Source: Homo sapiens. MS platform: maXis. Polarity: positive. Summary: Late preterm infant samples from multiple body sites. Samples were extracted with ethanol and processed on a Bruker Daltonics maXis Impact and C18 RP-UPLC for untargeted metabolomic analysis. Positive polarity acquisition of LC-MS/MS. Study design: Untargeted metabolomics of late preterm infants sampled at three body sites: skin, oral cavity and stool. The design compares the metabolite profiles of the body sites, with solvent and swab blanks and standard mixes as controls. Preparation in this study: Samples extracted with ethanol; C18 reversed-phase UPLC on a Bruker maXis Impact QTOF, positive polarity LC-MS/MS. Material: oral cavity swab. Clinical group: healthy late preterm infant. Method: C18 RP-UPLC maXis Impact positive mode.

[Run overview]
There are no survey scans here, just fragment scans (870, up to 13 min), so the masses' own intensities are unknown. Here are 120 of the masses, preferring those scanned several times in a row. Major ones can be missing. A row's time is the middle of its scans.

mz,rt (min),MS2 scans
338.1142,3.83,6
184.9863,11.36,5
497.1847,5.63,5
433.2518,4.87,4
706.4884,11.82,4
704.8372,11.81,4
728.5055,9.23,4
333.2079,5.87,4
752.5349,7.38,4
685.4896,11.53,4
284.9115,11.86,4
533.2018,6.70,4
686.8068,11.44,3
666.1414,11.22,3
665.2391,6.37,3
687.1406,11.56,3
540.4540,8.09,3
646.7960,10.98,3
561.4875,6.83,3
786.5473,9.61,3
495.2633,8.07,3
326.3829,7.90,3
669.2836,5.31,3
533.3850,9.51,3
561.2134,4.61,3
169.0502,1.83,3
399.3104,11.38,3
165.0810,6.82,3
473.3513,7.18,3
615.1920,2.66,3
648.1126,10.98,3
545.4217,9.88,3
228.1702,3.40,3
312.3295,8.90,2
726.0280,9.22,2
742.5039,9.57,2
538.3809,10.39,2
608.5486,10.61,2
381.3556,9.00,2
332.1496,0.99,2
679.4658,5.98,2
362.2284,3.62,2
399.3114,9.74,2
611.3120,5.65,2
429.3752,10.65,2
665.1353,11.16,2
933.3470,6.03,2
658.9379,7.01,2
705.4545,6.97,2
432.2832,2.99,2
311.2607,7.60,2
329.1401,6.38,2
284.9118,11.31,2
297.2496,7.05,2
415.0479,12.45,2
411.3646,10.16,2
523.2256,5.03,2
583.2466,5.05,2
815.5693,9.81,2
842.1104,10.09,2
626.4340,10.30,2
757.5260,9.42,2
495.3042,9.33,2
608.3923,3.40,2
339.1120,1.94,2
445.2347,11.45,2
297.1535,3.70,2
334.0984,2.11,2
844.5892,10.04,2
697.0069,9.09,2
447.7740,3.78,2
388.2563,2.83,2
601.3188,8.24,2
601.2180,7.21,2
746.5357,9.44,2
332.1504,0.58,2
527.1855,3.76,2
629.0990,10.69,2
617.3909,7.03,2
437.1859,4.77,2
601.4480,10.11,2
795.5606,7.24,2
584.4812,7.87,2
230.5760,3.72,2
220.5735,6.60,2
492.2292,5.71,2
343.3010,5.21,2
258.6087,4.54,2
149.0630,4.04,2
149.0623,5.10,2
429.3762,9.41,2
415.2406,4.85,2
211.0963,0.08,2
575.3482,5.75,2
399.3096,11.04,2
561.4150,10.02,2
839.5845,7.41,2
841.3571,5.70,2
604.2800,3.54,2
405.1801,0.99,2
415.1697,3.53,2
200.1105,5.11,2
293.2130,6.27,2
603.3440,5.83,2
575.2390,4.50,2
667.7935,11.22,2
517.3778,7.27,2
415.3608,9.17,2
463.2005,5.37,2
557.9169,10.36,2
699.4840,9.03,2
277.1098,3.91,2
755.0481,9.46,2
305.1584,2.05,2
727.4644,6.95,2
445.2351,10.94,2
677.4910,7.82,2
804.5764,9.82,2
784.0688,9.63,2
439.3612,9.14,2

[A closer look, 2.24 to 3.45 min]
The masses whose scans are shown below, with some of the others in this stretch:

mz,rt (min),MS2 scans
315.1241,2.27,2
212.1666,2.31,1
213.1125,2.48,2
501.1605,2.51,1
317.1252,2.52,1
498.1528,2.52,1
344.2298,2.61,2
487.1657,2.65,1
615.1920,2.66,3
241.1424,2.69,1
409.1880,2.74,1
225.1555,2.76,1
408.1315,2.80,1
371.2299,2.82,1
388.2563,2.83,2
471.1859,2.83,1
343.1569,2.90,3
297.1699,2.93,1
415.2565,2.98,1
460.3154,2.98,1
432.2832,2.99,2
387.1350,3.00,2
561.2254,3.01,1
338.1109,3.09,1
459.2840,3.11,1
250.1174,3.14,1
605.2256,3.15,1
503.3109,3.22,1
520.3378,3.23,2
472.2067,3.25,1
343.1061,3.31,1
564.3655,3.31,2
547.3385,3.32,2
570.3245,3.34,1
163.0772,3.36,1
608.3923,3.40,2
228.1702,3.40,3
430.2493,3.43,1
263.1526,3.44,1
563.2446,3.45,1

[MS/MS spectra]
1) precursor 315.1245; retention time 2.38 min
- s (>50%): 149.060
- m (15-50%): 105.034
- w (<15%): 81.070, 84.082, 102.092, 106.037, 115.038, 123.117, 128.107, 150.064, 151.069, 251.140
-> [M+H]+ of C18H18O5; probably Diethylene glycol dibenzoate, O=C(OCCOCCOC(=O)c1ccccc1)c1ccccc1 or a near isomer.
Peak assignments: m/z 105.034 C7H5O+; m/z 149.060 C9H9O2+ loss of C9H10O3
Chance of each structure for C18H18O5 [M+H]+: Diethylene glycol dibenzoate, O=C(OCCOCCOC(=O)c1ccccc1)c1ccccc1, p=0.48; none of these, p=0.52

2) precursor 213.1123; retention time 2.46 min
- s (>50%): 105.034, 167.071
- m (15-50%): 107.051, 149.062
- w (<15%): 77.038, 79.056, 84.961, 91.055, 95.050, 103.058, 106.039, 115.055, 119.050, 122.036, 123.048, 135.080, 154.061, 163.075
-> C11H17O4+; most likely C11H16O4 as [M+H]+. No structure assigned.
Peak assignments: m/z 77.038 C6H5+ loss of C5H12O4; m/z 79.056 C6H7+ loss of C5H10O4; m/z 91.055 C7H7+ loss of C4H10O4; m/z 95.050 C6H7O+ loss of C5H10O3; m/z 105.034 C7H5O+; m/z 107.051 C7H7O+ loss of C4H10O3; m/z 115.055 C9H7+; m/z 119.050 C8H7O+; m/z 135.080 C9H11O+ loss of C2H6O3; m/z 149.062 C9H9O2+; m/z 163.075 C10H11O2+; m/z 167.071 C9H11O3+ loss of C2H6O
Chance of each structure for C11H16O4 [M+H]+: 4-(3-hydroxypropyl)-2,6-dimethoxyphenol, COc1cc(CCCO)cc(OC)c1O, p=0.11; 2-[2-hydroxyethoxy(phenyl)methoxy]ethanol, OCCOC(OCCO)c1ccccc1, p=0.04; none of these, p=0.85

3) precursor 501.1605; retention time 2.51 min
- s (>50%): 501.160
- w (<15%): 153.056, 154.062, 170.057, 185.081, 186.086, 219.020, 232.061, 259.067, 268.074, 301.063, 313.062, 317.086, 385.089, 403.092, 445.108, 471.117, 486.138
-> Tentatively Kelampayoside A, COc1cc(OC2OC(COC3OCC(O)(CO)C3O)C(O)C(O)C2O)cc(OC)c1OC or a related isomer (C20H30O13, [M+Na]+). This scan alone may not settle the call.
Peak assignments: m/z 153.056 C8H9O3+; m/z 259.067 C7H15O10+; m/z 403.092 C16H19O12+; m/z 471.117 C18H24NaO13+ loss of C2H6; m/z 501.160 precursor

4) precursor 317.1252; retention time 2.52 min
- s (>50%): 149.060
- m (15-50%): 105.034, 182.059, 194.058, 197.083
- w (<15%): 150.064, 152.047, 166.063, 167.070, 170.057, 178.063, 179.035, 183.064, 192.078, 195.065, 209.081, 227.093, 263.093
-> C14H21O8+; most likely C14H20O8 as [M+H]+. No structure assigned. This scan alone may not settle the call.
Peak assignments: m/z 105.034 C7H5O+; m/z 149.060 C9H9O2+ loss of C5H12O6; m/z 167.070 C9H11O3+ loss of C5H10O5; m/z 197.083 C10H13O4+ loss of C4H8O4; m/z 209.081 C11H13O4+ loss of C3H8O4; m/z 263.093 C14H15O5+ loss of 3 H2O

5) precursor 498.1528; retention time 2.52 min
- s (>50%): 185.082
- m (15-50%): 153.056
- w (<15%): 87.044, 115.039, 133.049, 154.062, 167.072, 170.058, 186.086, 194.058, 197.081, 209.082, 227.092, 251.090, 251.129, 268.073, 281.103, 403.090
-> Tentative composition C19H29N3NaO9S+. This ion alone may not settle the call.
Peak assignments: m/z 115.039 C5H7O3+; m/z 153.056 C8H9O3+; m/z 185.082 C9H13O4+

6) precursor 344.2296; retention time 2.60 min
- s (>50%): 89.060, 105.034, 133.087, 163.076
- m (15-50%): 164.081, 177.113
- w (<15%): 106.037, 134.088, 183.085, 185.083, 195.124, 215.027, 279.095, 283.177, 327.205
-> [M+NH4]+ of C14H30O8, probably heptaethylene glycol, OCCOCCOCCOCCOCCOCCOCCO. Likely class: Organooxygen compounds.
Peak assignments: m/z 89.060 C4H9O2+ (*CCOCCO); m/z 105.034 C7H5O+; m/z 133.087 C6H13O3+ (*CCOCCOCCO); m/z 163.076 C10H11O2+; m/z 177.113 C8H17O4+ (*CCOCCOCCOCCO); m/z 185.083 C9H13O4+; m/z 327.205 C14H31O8+ loss of NH3
Chance of each structure for C14H30O8 [M+NH4]+: heptaethylene glycol, OCCOCCOCCOCCOCCOCCOCCO, p=0.88; none of these, p=0.12

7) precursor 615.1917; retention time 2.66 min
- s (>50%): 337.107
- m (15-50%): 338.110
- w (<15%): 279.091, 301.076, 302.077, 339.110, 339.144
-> Candidate ion formulas, none certain: C27H35O16+, score 0.53. If right, neutral C27H34O16, [M+H]+.

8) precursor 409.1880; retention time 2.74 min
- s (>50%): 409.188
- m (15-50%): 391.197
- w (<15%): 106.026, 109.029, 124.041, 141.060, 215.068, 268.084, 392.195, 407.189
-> Tentative composition C19H30NaO8+. This scan alone may not settle the call.

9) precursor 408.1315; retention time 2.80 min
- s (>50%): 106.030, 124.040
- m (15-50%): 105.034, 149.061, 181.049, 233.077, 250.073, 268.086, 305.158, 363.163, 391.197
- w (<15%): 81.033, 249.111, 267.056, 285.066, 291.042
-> Tentative composition C19H22NO9+. This scan alone may not settle the call.
Peak assignments: m/z 81.033 C5H5O+; m/z 105.034 C7H5O+; m/z 106.030 C6H4NO+; m/z 124.040 C6H6NO2+; m/z 149.061 C9H9O2+; m/z 181.049 C9H9O4+; m/z 249.111 C14H17O4+ loss of C5H5NO5; m/z 250.073 C12H12NO5+ loss of C7H10O4; m/z 268.086 C12H14NO6+ loss of C7H8O3

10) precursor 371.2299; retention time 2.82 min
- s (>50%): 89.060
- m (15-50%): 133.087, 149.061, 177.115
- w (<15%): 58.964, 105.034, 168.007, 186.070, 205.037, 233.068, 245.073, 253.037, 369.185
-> [M+H]+ of C16H34O9, probably Octaethylene glycol, OCCOCCOCCOCCOCCOCCOCCOCCO. Likely class: Organooxygen compounds.
Peak assignments: m/z 89.060 C4H9O2+ (*CCOCCO); m/z 105.034 C7H5O+; m/z 133.087 C6H13O3+ (*CCOCCOCCO); m/z 149.061 C9H9O2+; m/z 177.115 C8H17O4+ (*CCOCCOCCOCCO)
Chance of each structure for C16H34O9 [M+H]+: Octaethylene glycol, OCCOCCOCCOCCOCCOCCOCCOCCO, p=0.88; none of these, p=0.12

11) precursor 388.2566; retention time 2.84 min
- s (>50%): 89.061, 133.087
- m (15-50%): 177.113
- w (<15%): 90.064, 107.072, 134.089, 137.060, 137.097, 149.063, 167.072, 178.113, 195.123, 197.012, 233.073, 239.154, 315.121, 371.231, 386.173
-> Elutes with scan 10, and the two masses fit one molecule, C16H34O9, as [M+H]+ there and [M+NH4]+ here. [M+NH4]+ of C16H34O9, probably Octaethylene glycol, OCCOCCOCCOCCOCCOCCOCCOCCO. Likely class: Organooxygen compounds.
Peak assignments: m/z 89.061 C4H9O2+ (*CCOCCO); m/z 133.087 C6H13O3+ (*CCOCCOCCO); m/z 177.113 C8H17O4+ (*CCOCCOCCOCCO); m/z 371.231 C16H35O9+ loss of NH3
Chance of each structure for C16H34O9 [M+NH4]+: Octaethylene glycol, OCCOCCOCCOCCOCCOCCOCCOCCO, p=0.88; none of these, p=0.12

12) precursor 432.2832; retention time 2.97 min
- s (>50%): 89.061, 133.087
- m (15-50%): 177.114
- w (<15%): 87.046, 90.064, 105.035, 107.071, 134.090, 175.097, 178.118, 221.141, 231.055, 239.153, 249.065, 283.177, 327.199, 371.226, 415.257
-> [M+NH4]+ of C18H38O10, probably Nonaethylene glycol, OCCOCCOCCOCCOCCOCCOCCOCCOCCO. Likely class: Organooxygen compounds.
Peak assignments: m/z 87.046 C4H7O2+; m/z 89.061 C4H9O2+ (*CCOCCO); m/z 133.087 C6H13O3+ (*CCOCCOCCO); m/z 177.114 C8H17O4+ (*CCOCCOCCOCCO); m/z 221.141 C10H21O5+ (*CCOCCOCCOCCOCCO); m/z 415.257 C18H39O10+ loss of NH3
Chance of each structure for C18H38O10 [M+NH4]+: Nonaethylene glycol, OCCOCCOCCOCCOCCOCCOCCOCCOCCO, p=0.87; none of these, p=0.13

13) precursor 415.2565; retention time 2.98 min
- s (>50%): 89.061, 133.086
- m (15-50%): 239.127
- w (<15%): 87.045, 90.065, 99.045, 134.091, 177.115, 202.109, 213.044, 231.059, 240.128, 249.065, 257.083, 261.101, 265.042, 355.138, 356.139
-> Elutes with scan 12, and the two masses fit one molecule, C18H38O10, as [M+NH4]+ there and [M+H]+ here. [M+H]+ of C18H38O10, probably Nonaethylene glycol, OCCOCCOCCOCCOCCOCCOCCOCCOCCO. Likely class: Organooxygen compounds.
Peak assignments: m/z 87.045 C4H7O2+; m/z 89.061 C4H9O2+ (*CCOCCO); m/z 133.086 C6H13O3+ (*CCOCCOCCO)
Chance of each structure for C18H38O10 [M+H]+: Nonaethylene glycol, OCCOCCOCCOCCOCCOCCOCCOCCOCCO, p=0.77; none of these, p=0.23

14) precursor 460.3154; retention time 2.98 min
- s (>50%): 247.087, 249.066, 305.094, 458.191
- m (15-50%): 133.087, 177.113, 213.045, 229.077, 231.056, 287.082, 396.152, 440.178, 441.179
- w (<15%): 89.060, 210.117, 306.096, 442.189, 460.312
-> Tentative composition C20H46NO10+. This scan alone may not settle the call. Much of the strong signal is not assigned to this ion.

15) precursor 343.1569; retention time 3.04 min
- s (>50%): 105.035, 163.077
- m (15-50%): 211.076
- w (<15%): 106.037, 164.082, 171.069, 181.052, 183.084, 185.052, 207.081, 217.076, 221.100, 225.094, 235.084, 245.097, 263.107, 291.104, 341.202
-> Tentatively Di(propylene glycol) dibenzoate, CC(COCC(C)OC(=O)c1ccccc1)OC(=O)c1ccccc1 or a related isomer (C20H22O5, [M+H]+).
Peak assignments: m/z 105.035 C7H5O+; m/z 163.077 C10H11O2+ loss of C10H12O3; m/z 181.052 C9H9O4+ loss of C11H14O; m/z 207.081 C15H11O+ loss of C5H12O4; m/z 211.076 C14H11O2+ loss of C6H12O3; m/z 225.094 C15H13O2+ loss of C5H10O3; m/z 245.097 C18H13O+; m/z 263.107 C18H15O2+; m/z 291.104 C19H15O3+
Chance of each structure for C20H22O5 [M+H]+: Di(propylene glycol) dibenzoate, CC(COCC(C)OC(=O)c1ccccc1)OC(=O)c1ccccc1, p=0.44; 2-(2-benzoyloxypropoxy)propyl benzoate, CC(COC(=O)c1ccccc1)OCC(C)OC(=O)c1ccccc1, p=0.23; 3-(3-benzoyloxypropoxy)propyl benzoate, O=C(OCCCOCCCOC(=O)c1ccccc1)c1ccccc1, p=0.11; 3-(2-benzoyloxypropoxy)propyl benzoate, CC(COCCCOC(=O)c1ccccc1)OC(=O)c1ccccc1, p=0.03; none of these, p=0.19

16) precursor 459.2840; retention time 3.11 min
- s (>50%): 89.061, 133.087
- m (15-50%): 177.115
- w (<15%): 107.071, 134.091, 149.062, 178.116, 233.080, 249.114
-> [M+H]+ of C20H42O11, probably decaethylene glycol, OCCOCCOCCOCCOCCOCCOCCOCCOCCOCCO. Likely class: Organooxygen compounds.
Peak assignments: m/z 89.061 C4H9O2+ (*CCOCCO); m/z 107.071 C4H11O3+ (*OCCOCCO); m/z 133.087 C6H13O3+ (*CCOCCOCCO); m/z 149.062 C9H9O2+; m/z 177.115 C8H17O4+ (*CCOCCOCCOCCO); m/z 233.080 C13H13O4+; m/z 249.114 C14H17O4+
Chance of each structure for C20H42O11 [M+H]+: decaethylene glycol, OCCOCCOCCOCCOCCOCCOCCOCCOCCOCCO, p=0.87; none of these, p=0.13

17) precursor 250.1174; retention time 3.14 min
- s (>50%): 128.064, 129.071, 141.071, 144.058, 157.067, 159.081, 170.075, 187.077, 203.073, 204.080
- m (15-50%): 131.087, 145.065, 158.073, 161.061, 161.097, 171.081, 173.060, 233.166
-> Tentative composition C14H17O4+. What was isolated is the M+1 isotope of that ion.

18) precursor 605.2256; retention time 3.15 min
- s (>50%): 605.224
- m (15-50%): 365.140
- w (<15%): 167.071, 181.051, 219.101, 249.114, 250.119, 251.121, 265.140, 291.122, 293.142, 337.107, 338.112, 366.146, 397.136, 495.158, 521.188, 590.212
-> C28H38NaO13+; most likely C28H38O13 as [M+Na]+. No structure assigned. This scan alone may not settle the call.
Peak assignments: m/z 167.071 C9H11O3+; m/z 181.051 C9H9O4+; m/z 265.140 C13H22NaO4+; m/z 293.142 C16H21O5+; m/z 337.107 C18H18NaO5+; m/z 495.158 C23H27O12+ loss of C5H11NaO; m/z 605.224 precursor

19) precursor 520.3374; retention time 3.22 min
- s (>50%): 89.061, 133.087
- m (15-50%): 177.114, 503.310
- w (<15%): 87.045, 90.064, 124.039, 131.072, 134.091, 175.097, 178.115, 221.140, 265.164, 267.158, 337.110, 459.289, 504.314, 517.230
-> [M+NH4]+ of C22H46O12, probably undecaethylene glycol, OCCOCCOCCOCCOCCOCCOCCOCCOCCOCCOCCO. Likely class: Organooxygen compounds.
Peak assignments: m/z 87.045 C4H7O2+; m/z 89.061 C4H9O2+ (*CCOCCO); m/z 133.087 C6H13O3+ (*CCOCCOCCO); m/z 177.114 C8H17O4+ (*CCOCCOCCOCCO); m/z 221.140 C10H21O5+ (*CCOCCOCCOCCOCCO); m/z 503.310 C22H47O12+ loss of NH3
Chance of each structure for C22H46O12 [M+NH4]+: undecaethylene glycol, OCCOCCOCCOCCOCCOCCOCCOCCOCCOCCOCCO, p=0.85; none of these, p=0.15

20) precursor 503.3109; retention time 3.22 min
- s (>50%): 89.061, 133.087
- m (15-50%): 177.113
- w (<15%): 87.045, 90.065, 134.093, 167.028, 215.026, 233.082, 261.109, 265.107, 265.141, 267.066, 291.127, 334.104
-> Elutes with scan 19, and together they fit one molecule, C22H46O12, as [M+NH4]+ there and [M+H]+ here. undecaethylene glycol, C22H46O12, [M+H]+, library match (level 2). SMILES O(CCOCCOCCOCCOCCO)CCOCCOCCOCCOCCOCCO. Class: Organooxygen compounds.
Peak assignments: m/z 87.045 C4H7O2+; m/z 89.061 C4H9O2+ (*CCOCCO); m/z 133.087 C6H13O3+ (*CCOCCOCCO); m/z 177.113 C8H17O4+ (*CCOCCOCCOCCO)

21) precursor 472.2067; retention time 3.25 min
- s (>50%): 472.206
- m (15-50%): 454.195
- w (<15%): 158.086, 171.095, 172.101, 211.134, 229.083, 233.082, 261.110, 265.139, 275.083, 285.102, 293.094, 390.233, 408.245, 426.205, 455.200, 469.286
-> Precursor loses H2O to 454.195, CH2O2 to 426.205.

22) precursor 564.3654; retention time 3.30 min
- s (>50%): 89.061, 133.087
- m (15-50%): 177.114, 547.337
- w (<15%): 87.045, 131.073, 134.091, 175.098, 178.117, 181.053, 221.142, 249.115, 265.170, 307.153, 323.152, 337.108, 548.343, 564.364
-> Tentatively dodecaethylene glycol, OCCOCCOCCOCCOCCOCCOCCOCCOCCOCCOCCOCCO or a related isomer (C24H50O13, [M+NH4]+). This scan alone may not settle the call.
Peak assignments: m/z 87.045 C4H7O2+; m/z 89.061 C4H9O2+; m/z 133.087 C6H13O3+; m/z 177.114 C8H17O4+; m/z 547.337 C24H51O13+ loss of NH3; m/z 564.364 precursor
Chance of each structure for C24H50O13 [M+NH4]+: dodecaethylene glycol, OCCOCCOCCOCCOCCOCCOCCOCCOCCOCCOCCOCCO, p=0.38; none of these, p=0.62

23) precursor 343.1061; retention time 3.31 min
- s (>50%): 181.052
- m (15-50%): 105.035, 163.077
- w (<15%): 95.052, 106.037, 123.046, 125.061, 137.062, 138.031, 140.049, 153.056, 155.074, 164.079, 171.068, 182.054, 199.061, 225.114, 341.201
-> Tentatively COc1cc(C(=O)OCC2OC(O)C(O)C(O)C2O)cc(OC)c1O or a related isomer (C15H20O10, [M+H-H2O]+).
Peak assignments: m/z 105.035 C7H5O+; m/z 153.056 C8H9O3+ loss of C7H10O6; m/z 163.077 C10H11O2+ loss of C5H8O7; m/z 171.068 C8H11O4+ loss of C7H8O5; m/z 181.052 C9H9O4+ loss of C6H10O5
Chance of each structure for C15H20O10 [M+H-H2O]+: COc1cc(C(=O)OCC2OC(O)C(O)C(O)C2O)cc(OC)c1O, p=0.30; Benzoic acid + 1O, 2MeO, O-Hex, COc1cc(C(=O)OC2OC(CO)C(O)C(O)C2O)cc(OC)c1O, p=0.08; COc1cc(C(=O)OC2C(O)OC(CO)C(O)C2O)cc(OC)c1O, p=0.05; COc1cc(C(=O)OC2C(O)C(O)OC(CO)C2O)cc(OC)c1O (in silico), p=0.04; none of these, p=0.53

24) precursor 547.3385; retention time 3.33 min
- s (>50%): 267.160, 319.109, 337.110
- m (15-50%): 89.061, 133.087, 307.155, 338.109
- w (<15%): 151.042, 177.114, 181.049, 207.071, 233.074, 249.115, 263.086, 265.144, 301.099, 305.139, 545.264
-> Comes out with scan 22, and together they fit one molecule, C24H50O13, as [M+NH4]+ there and [M+H]+ here. That would make the ion C24H51O13+.

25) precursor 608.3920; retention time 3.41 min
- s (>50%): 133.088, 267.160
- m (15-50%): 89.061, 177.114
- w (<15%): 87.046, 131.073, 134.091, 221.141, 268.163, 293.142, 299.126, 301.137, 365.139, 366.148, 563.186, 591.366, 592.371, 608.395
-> [M+NH4]+ of C26H54O14, probably HO-PEG13-OH, OCCOCCOCCOCCOCCOCCOCCOCCOCCOCCOCCOCCOCCO. Likely class: Organooxygen compounds.
Peak assignments: m/z 87.046 C4H7O2+; m/z 89.061 C4H9O2+ (*CCOCCO); m/z 133.088 C6H13O3+ (*CCOCCOCCO); m/z 177.114 C8H17O4+ (*CCOCCOCCOCCO); m/z 267.160 C15H23O4+; m/z 591.366 C26H55O14+ loss of NH3; m/z 608.395 precursor
Chance of each structure for C26H54O14 [M+NH4]+: HO-PEG13-OH, OCCOCCOCCOCCOCCOCCOCCOCCOCCOCCOCCOCCOCCO, p=0.72; none of these, p=0.28

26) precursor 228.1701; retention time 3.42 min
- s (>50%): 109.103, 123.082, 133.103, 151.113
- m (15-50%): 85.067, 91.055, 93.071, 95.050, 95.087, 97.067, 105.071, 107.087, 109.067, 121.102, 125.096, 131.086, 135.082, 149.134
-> C13H23O3+; most likely C13H22O3 as [M+H]+. No structure assigned. What was isolated is the M+1 isotope of that ion.

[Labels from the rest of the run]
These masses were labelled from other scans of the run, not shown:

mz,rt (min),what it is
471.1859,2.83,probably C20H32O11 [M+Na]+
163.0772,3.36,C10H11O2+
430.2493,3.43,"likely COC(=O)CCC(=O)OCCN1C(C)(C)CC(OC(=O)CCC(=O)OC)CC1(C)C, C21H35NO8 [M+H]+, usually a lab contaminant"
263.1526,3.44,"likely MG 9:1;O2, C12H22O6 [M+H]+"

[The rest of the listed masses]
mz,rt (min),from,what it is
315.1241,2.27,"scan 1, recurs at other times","likely Diethylene glycol dibenzoate or an isomer, C18H18O5 [M+H]+, usually a lab contaminant (perhaps background, or a peak's tail)"
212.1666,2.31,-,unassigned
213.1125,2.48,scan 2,probably C11H16O4 [M+H]+
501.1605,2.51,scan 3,"tentatively Kelampayoside A or an isomer, C20H30O13 [M+Na]+"
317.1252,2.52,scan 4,probably C14H20O8 [M+H]+
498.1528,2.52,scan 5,tentatively C19H29N3NaO9S+
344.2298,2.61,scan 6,"likely heptaethylene glycol, C14H30O8 [M+NH4]+, usually a lab contaminant"
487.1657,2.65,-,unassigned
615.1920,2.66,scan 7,unassigned
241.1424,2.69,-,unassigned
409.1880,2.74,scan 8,tentatively C19H30NaO8+
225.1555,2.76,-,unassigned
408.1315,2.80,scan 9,tentatively C19H22NO9+
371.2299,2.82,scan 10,"likely Octaethylene glycol, C16H34O9 [M+H]+, usually a lab contaminant"
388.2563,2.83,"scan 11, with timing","probably [M+NH4]+ of the molecule that gives 371.2299 (likely Octaethylene glycol), usually a lab contaminant"
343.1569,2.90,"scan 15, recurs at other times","tentatively Di(propylene glycol) dibenzoate or an isomer, C20H22O5 [M+H]+, usually a lab contaminant (perhaps background, or a peak's tail)"
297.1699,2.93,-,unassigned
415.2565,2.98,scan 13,"likely Nonaethylene glycol, C18H38O10 [M+H]+, usually a lab contaminant"
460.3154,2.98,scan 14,tentatively C20H46NO10+ (the spectrum may be mixed)
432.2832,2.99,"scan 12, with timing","probably [M+NH4]+ of the molecule that gives 415.2565 (likely Nonaethylene glycol), usually a lab contaminant"
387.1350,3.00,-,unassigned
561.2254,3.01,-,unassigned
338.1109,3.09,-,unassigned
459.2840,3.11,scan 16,"likely decaethylene glycol, C20H42O11 [M+H]+, usually a lab contaminant"
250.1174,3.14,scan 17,perhaps an isotope peak of C14H17O4+
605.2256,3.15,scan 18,probably C28H38O13 [M+Na]+
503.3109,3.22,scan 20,"putatively undecaethylene glycol, C22H46O12 [M+H]+, usually a lab contaminant"
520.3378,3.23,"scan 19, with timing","probably [M+NH4]+ of the molecule that gives 503.3109 (putatively undecaethylene glycol), usually a lab contaminant"
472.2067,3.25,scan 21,unassigned
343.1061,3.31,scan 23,"tentatively COc1cc(C(=O)OCC2OC(O)C(O)C(O)C2O)cc(OC)c1O or an isomer, C15H20O10 [M+H-H2O]+"
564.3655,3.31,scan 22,"tentatively dodecaethylene glycol or an isomer, C24H50O13 [M+NH4]+, usually a lab contaminant"
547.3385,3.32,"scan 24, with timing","probably [M+H]+ of the molecule that gives 564.3655 (tentatively dodecaethylene glycol or an isomer), usually a lab contaminant"
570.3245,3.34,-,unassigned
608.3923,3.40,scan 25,"likely HO-PEG13-OH, C26H54O14 [M+NH4]+, usually a lab contaminant"
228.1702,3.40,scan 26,perhaps an isotope peak of C13H23O3+
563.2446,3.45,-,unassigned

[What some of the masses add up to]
- At 2.82 min, 2 masses probably come from one molecule, likely Octaethylene glycol (C16H34O9), usually a lab contaminant: 371.2299 [M+H]+ and 388.2563 [M+NH4]+.
- At 2.98 min, 2 masses probably come from one molecule, likely Nonaethylene glycol (C18H38O10), usually a lab contaminant: 415.2565 [M+H]+ and 432.2832 [M+NH4]+.
- At 3.22 min, 2 masses probably come from one molecule, putatively undecaethylene glycol (C22H46O12), usually a lab contaminant: 503.3109 [M+H]+ and 520.3378 [M+NH4]+.
- At 3.31 min, 2 masses probably come from one molecule, tentatively dodecaethylene glycol or an isomer (C24H50O13), usually a lab contaminant: 564.3655 [M+NH4]+ and 547.3385 [M+H]+.